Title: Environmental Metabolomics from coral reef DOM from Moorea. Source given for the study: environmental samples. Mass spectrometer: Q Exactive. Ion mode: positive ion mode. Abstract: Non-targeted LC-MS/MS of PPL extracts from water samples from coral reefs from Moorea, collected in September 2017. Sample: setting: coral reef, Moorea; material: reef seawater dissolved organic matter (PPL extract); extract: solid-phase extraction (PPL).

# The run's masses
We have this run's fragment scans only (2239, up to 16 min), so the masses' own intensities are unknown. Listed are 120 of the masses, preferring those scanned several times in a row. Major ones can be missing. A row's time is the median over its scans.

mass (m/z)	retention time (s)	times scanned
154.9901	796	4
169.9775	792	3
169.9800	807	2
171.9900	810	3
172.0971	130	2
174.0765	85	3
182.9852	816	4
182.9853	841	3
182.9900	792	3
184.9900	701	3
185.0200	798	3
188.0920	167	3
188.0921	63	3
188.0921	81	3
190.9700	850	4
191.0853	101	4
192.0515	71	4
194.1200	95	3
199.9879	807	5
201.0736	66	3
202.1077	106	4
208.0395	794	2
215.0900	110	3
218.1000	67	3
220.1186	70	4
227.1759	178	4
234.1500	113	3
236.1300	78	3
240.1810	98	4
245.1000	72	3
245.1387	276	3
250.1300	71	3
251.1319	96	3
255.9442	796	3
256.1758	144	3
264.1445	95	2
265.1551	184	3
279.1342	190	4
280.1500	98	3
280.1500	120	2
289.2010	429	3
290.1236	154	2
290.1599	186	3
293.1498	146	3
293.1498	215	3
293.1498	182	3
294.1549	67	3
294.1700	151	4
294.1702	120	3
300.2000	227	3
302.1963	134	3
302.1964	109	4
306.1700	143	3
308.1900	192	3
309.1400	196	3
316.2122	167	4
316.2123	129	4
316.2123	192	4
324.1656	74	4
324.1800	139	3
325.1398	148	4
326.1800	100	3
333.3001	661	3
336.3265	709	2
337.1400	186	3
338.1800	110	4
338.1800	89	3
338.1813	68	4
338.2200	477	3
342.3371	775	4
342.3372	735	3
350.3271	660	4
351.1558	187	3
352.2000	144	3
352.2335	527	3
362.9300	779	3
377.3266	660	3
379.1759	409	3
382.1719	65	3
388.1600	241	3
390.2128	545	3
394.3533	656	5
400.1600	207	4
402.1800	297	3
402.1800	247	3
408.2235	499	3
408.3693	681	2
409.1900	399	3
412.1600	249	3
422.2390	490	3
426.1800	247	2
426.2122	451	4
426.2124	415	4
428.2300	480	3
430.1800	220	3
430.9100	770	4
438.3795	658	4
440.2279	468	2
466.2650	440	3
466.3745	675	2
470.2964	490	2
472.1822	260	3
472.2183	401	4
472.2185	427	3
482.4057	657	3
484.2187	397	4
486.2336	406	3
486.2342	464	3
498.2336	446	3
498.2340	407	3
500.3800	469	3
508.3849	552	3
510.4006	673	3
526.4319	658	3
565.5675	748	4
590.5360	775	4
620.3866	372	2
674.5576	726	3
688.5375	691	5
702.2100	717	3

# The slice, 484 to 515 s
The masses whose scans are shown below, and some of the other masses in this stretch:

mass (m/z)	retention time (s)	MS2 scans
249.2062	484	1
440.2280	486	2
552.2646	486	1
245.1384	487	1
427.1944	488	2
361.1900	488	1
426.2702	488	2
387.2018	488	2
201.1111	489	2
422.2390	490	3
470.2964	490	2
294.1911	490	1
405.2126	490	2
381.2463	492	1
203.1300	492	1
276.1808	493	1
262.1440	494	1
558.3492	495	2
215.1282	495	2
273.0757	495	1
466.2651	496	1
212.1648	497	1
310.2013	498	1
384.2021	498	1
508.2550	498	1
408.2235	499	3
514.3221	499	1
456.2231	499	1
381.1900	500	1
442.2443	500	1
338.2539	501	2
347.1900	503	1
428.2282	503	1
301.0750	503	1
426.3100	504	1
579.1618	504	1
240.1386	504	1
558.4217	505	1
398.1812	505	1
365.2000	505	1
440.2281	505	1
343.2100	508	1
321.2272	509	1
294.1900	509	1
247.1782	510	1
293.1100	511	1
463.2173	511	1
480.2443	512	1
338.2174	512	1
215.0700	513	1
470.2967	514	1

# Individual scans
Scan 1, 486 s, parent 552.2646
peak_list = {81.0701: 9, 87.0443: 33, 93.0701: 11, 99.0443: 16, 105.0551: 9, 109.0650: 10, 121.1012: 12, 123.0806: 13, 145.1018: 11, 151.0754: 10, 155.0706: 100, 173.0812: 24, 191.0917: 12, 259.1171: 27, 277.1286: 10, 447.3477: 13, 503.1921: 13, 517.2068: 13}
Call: C24H42NO13+; most likely C24H38O13 as [M+NH4]+. No structure assigned. (p = 0.96). Likely class: Carboxylic acids and derivatives.
Chance of each structure for C24H38O13 [M+NH4]+: CC(O)CC(=O)OC(C)CC(=O)OC(C)CC(=O)OC(C)CC(=O)OC(C)CC(=O)OC(C)CC(=O)O, p=0.50; something else, p=0.50

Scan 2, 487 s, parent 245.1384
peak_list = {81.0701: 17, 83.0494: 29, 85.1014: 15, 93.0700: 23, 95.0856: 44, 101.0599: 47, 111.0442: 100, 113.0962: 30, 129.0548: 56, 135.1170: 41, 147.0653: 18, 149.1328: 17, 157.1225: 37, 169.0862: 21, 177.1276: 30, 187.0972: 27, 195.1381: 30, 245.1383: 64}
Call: Mass differences fit C5H8O4 to 113.0962. Tentative composition C12H21O5+. (p = 0.82)

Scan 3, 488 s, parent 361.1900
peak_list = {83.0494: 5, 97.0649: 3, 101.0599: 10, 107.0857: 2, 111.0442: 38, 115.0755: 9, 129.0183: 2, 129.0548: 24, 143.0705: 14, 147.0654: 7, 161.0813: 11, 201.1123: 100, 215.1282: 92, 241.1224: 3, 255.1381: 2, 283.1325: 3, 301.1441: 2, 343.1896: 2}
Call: Small ions: 161.0813 C7H13O4+, 143.0705 C7H11O3+, 129.0548 C6H9O3+, 111.0442 C6H7O2+, 101.0599 C5H9O2+. No formula scored well. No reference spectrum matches.

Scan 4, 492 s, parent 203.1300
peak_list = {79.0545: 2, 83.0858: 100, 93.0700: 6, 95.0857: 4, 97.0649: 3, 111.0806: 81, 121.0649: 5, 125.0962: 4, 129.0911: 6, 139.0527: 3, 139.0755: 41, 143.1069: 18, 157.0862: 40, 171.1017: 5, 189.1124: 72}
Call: Small ions: 157.0862 C8H13O3+, 83.0858 C6H11+. No formula scored well. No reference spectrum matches.

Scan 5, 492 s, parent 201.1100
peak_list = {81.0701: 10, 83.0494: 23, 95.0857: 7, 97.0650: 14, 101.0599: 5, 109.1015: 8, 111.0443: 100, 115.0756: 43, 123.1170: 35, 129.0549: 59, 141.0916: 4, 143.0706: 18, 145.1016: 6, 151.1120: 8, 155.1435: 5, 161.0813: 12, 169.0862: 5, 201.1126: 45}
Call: C10H17O4+; most likely C10H16O4 as [M+H]+. No structure assigned. (p = 0.80)

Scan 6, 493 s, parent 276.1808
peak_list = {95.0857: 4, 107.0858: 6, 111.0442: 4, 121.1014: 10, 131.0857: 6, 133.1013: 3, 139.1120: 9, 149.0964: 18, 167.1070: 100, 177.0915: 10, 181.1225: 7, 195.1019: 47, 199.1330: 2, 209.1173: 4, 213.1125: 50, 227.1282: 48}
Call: Ion formula C13H26NO5+; adduct and structure open. (p = 1.00)

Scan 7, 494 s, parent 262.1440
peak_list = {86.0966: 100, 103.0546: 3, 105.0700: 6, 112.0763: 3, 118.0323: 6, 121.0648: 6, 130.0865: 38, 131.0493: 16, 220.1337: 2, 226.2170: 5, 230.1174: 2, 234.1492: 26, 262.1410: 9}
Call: Ion formula C15H20NO3+; adduct and structure open. (p = 1.00)

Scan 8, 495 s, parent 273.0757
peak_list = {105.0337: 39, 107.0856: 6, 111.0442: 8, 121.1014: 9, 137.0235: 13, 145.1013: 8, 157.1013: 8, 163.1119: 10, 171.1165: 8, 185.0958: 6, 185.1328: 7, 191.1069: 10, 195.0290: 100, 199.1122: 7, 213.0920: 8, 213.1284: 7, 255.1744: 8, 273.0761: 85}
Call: C15H13O5+; most likely C15H12O5 as [M+H]+. No structure assigned. (p = 0.96)

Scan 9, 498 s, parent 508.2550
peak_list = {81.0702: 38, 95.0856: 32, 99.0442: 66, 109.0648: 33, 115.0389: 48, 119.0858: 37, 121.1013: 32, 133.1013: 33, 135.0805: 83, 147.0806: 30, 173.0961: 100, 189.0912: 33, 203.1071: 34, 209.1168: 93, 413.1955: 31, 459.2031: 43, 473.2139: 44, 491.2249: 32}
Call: C26H38NO9+; most likely C26H34O9 as [M+NH4]+. No structure assigned. (p = 0.94)

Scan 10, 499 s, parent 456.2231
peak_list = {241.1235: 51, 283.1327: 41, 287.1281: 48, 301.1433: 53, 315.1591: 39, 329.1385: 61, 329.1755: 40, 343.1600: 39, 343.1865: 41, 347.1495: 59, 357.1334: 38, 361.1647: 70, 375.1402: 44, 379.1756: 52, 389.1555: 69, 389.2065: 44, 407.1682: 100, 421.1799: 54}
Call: C22H34NO9+; most likely C22H30O9 as [M+NH4]+. No structure assigned. (p = 0.96)

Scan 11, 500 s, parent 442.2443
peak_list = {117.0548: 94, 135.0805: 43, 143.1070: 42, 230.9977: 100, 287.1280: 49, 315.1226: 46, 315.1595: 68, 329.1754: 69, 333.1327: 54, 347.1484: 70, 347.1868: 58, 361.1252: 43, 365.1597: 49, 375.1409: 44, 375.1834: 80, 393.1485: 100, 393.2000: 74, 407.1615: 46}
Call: Ion formula C22H36NO8+; adduct and structure open. A better scan would help confirm this.

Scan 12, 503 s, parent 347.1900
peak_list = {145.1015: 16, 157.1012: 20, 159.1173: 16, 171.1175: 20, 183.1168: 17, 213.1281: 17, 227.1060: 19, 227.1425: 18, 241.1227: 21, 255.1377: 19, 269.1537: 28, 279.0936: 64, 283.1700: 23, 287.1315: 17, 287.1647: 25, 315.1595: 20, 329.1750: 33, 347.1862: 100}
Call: Small ions: 171.1175 C13H15+, 159.1173 C12H15+, 157.1012 C12H13+, 145.1015 C11H13+. No formula scored well. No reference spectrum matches.

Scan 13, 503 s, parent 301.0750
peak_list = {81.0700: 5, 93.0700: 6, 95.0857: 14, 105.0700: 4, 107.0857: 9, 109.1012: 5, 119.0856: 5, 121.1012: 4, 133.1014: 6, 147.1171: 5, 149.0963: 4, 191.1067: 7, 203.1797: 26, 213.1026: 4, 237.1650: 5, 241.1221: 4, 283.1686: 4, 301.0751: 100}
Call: Tentative composition C18H15NaOP+. Another ion of the same compound would help confirm this.

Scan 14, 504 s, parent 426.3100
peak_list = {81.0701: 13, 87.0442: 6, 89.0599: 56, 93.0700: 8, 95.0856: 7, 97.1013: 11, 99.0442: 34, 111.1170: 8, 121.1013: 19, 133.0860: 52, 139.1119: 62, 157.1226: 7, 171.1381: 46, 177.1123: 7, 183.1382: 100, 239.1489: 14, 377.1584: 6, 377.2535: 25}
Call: Small ions: 171.1381 C10H19O2+, 139.1119 C9H15O+, 133.0860 C6H13O3+, 99.0442 C5H7O2+, 89.0599 C4H9O2+. Commonly read as 133.0860 (polyethylene glycol unit), 89.0599 (polyethylene glycol unit), though other structures fit. No formula scored well. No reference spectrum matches.

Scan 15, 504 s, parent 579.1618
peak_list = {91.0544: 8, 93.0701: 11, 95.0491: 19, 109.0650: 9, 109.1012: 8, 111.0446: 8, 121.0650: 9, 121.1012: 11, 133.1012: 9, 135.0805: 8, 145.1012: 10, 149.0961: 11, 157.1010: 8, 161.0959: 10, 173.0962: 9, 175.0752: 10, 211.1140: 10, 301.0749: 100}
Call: Tentative composition C36H30NaO2P2+. Another ion of the same compound would help confirm this.

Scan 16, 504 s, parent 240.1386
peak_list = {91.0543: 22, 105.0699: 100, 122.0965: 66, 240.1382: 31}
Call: [M+H]+ of C16H17NO, probably 2-phenyl-N-(2-phenylethyl)acetamide, O=C(Cc1ccccc1)NCCc1ccccc1. (p = 0.72).
Chance of each structure for C16H17NO [M+H]+: 2-phenyl-N-(2-phenylethyl)acetamide, O=C(Cc1ccccc1)NCCc1ccccc1, p=0.72; something else, p=0.28

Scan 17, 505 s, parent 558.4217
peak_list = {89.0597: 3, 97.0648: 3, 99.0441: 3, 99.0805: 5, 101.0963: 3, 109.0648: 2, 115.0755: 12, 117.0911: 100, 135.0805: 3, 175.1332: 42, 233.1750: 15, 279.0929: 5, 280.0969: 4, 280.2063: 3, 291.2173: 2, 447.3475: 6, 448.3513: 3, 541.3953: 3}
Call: Tentatively PPG (9), CC(O)COC(C)COC(C)COC(C)COC(C)COC(C)COC(C)COC(C)COC(C)CO (C27H56O10, [M+NH4]+). (p = 0.65).
Chance of each structure for C27H56O10 [M+NH4]+: PPG (9), CC(O)COC(C)COC(C)COC(C)COC(C)COC(C)COC(C)COC(C)COC(C)CO, p=0.65; something else, p=0.35

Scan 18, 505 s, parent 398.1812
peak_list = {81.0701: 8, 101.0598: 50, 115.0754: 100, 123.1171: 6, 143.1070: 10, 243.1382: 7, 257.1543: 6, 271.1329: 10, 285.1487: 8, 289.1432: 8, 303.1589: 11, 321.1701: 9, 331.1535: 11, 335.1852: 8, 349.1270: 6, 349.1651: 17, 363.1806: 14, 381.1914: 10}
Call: C19H28NO8+; most likely C19H24O8 as [M+NH4]+. No structure assigned. (p = 0.82)

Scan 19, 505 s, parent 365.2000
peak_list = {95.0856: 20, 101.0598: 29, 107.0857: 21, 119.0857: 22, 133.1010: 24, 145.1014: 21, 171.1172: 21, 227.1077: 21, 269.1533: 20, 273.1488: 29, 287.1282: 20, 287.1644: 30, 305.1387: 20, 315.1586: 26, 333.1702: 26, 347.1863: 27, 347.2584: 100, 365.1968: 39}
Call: Small ions: 171.1172 C13H15+, 133.1010 C10H13+, 119.0857 C9H11+, 107.0857 C8H11+, 101.0598 C5H9O2+. No formula scored well. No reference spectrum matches.

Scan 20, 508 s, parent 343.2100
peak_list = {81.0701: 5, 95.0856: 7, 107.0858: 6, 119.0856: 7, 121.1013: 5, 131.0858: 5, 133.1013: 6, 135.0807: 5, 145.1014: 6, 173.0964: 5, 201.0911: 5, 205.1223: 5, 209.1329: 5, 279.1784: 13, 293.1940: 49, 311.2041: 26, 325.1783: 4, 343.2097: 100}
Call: Small ions: 145.1014 C11H13+, 133.1013 C10H13+, 119.0856 C9H11+, 107.0858 C8H11+, 95.0856 C7H11+. No formula scored well. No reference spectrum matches.

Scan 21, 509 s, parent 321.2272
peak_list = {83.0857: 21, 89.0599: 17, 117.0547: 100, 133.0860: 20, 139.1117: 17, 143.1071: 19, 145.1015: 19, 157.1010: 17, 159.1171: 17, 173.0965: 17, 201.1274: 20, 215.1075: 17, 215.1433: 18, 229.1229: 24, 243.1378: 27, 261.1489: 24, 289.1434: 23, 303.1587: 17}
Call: C16H33O6+; most likely C16H32O6 as [M+H]+. No structure assigned. (p = 0.92)

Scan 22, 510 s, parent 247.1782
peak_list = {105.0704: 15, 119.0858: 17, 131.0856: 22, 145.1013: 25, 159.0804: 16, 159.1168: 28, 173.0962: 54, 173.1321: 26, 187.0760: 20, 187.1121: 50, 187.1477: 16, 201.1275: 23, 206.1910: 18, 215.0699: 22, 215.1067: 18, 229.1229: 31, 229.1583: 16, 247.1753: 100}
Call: Small ions: 173.1321 C13H17+. No formula scored well. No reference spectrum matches.

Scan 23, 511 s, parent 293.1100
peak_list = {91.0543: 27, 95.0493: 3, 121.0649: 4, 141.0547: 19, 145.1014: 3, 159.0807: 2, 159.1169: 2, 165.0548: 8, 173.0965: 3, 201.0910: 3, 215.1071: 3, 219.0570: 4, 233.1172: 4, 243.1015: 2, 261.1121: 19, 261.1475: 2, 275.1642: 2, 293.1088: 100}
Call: Tentative composition C19H18OP+. A better scan would help confirm this.

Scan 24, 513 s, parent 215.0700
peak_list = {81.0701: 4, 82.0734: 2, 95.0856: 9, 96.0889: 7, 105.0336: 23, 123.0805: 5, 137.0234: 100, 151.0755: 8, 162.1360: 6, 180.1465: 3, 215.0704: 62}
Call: C13H11O3+; most likely C13H10O3 as [M+H]+. No structure assigned. (p = 0.97)

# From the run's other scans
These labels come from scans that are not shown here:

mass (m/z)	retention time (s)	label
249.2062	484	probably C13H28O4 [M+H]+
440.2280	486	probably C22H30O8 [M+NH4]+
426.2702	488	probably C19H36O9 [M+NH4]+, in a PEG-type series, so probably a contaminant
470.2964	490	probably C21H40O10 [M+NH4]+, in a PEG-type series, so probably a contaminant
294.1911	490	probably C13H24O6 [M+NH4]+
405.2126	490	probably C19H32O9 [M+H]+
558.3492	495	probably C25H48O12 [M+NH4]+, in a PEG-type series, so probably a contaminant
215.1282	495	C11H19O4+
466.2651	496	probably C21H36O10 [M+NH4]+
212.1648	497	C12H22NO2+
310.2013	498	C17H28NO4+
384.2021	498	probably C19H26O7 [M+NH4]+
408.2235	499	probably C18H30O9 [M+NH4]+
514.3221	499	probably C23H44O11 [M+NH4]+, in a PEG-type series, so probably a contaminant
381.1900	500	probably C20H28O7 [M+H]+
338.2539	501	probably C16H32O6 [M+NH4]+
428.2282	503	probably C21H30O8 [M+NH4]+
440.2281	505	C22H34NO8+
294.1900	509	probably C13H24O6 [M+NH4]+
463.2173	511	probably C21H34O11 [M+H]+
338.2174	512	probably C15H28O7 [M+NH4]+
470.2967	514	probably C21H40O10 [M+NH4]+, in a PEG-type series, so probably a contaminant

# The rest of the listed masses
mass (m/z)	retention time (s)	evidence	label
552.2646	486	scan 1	probably C24H38O13 [M+NH4]+
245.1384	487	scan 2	tentatively C12H21O5+
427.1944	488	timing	probably [M+Na]+ of the molecule that gives 405.2126 (C19H32O9)
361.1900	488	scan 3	unknown
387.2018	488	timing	probably [M+H-H2O]+ of the molecule that gives 405.2126 (C19H32O9)
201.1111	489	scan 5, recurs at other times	probably C10H16O4 [M+H]+ (perhaps background, or a peak's tail)
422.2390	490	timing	probably [M+NH4]+ of the molecule that gives 405.2126 (C19H32O9)
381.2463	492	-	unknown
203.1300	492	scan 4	unknown
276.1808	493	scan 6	C13H26NO5+
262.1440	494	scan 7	C15H20NO3+
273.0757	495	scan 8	probably C15H12O5 [M+H]+
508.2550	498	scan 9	probably C26H34O9 [M+NH4]+
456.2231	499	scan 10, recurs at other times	probably C22H30O9 [M+NH4]+ (perhaps background, or a peak's tail)
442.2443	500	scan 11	probably C22H36NO8+
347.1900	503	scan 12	unknown
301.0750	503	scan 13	tentatively C18H15NaOP+
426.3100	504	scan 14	unknown
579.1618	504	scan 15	tentatively C36H30NaO2P2+
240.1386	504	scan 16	likely 2-phenyl-N-(2-phenylethyl)acetamide, C16H17NO [M+H]+
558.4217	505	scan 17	tentatively PPG (9), C27H56O10 [M+NH4]+, usually a lab contaminant
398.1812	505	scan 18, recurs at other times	probably C19H24O8 [M+NH4]+ (perhaps background, or a peak's tail)
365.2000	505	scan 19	unknown
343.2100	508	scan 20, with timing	probably [M+Na]+ of the molecule that gives 321.2272 (C16H32O6)
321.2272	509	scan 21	probably C16H32O6 [M+H]+
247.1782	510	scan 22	unknown
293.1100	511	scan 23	tentatively C19H18OP+
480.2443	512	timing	probably [M+NH4]+ of the molecule that gives 463.2173 (C21H34O11)
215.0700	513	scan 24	probably C13H10O3 [M+H]+

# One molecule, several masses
- At 490 s, 4 masses probably come from one molecule, C19H32O9: 405.2126 [M+H]+, 427.1944 [M+Na]+, 422.2390 [M+NH4]+ and 387.2018 [M+H-H2O]+.
- At 509 s, 2 masses probably come from one molecule, C16H32O6: 321.2272 [M+H]+ and 343.2100 [M+Na]+.
- At 511 s, 2 masses probably come from one molecule, C21H34O11: 463.2173 [M+H]+ and 480.2443 [M+NH4]+.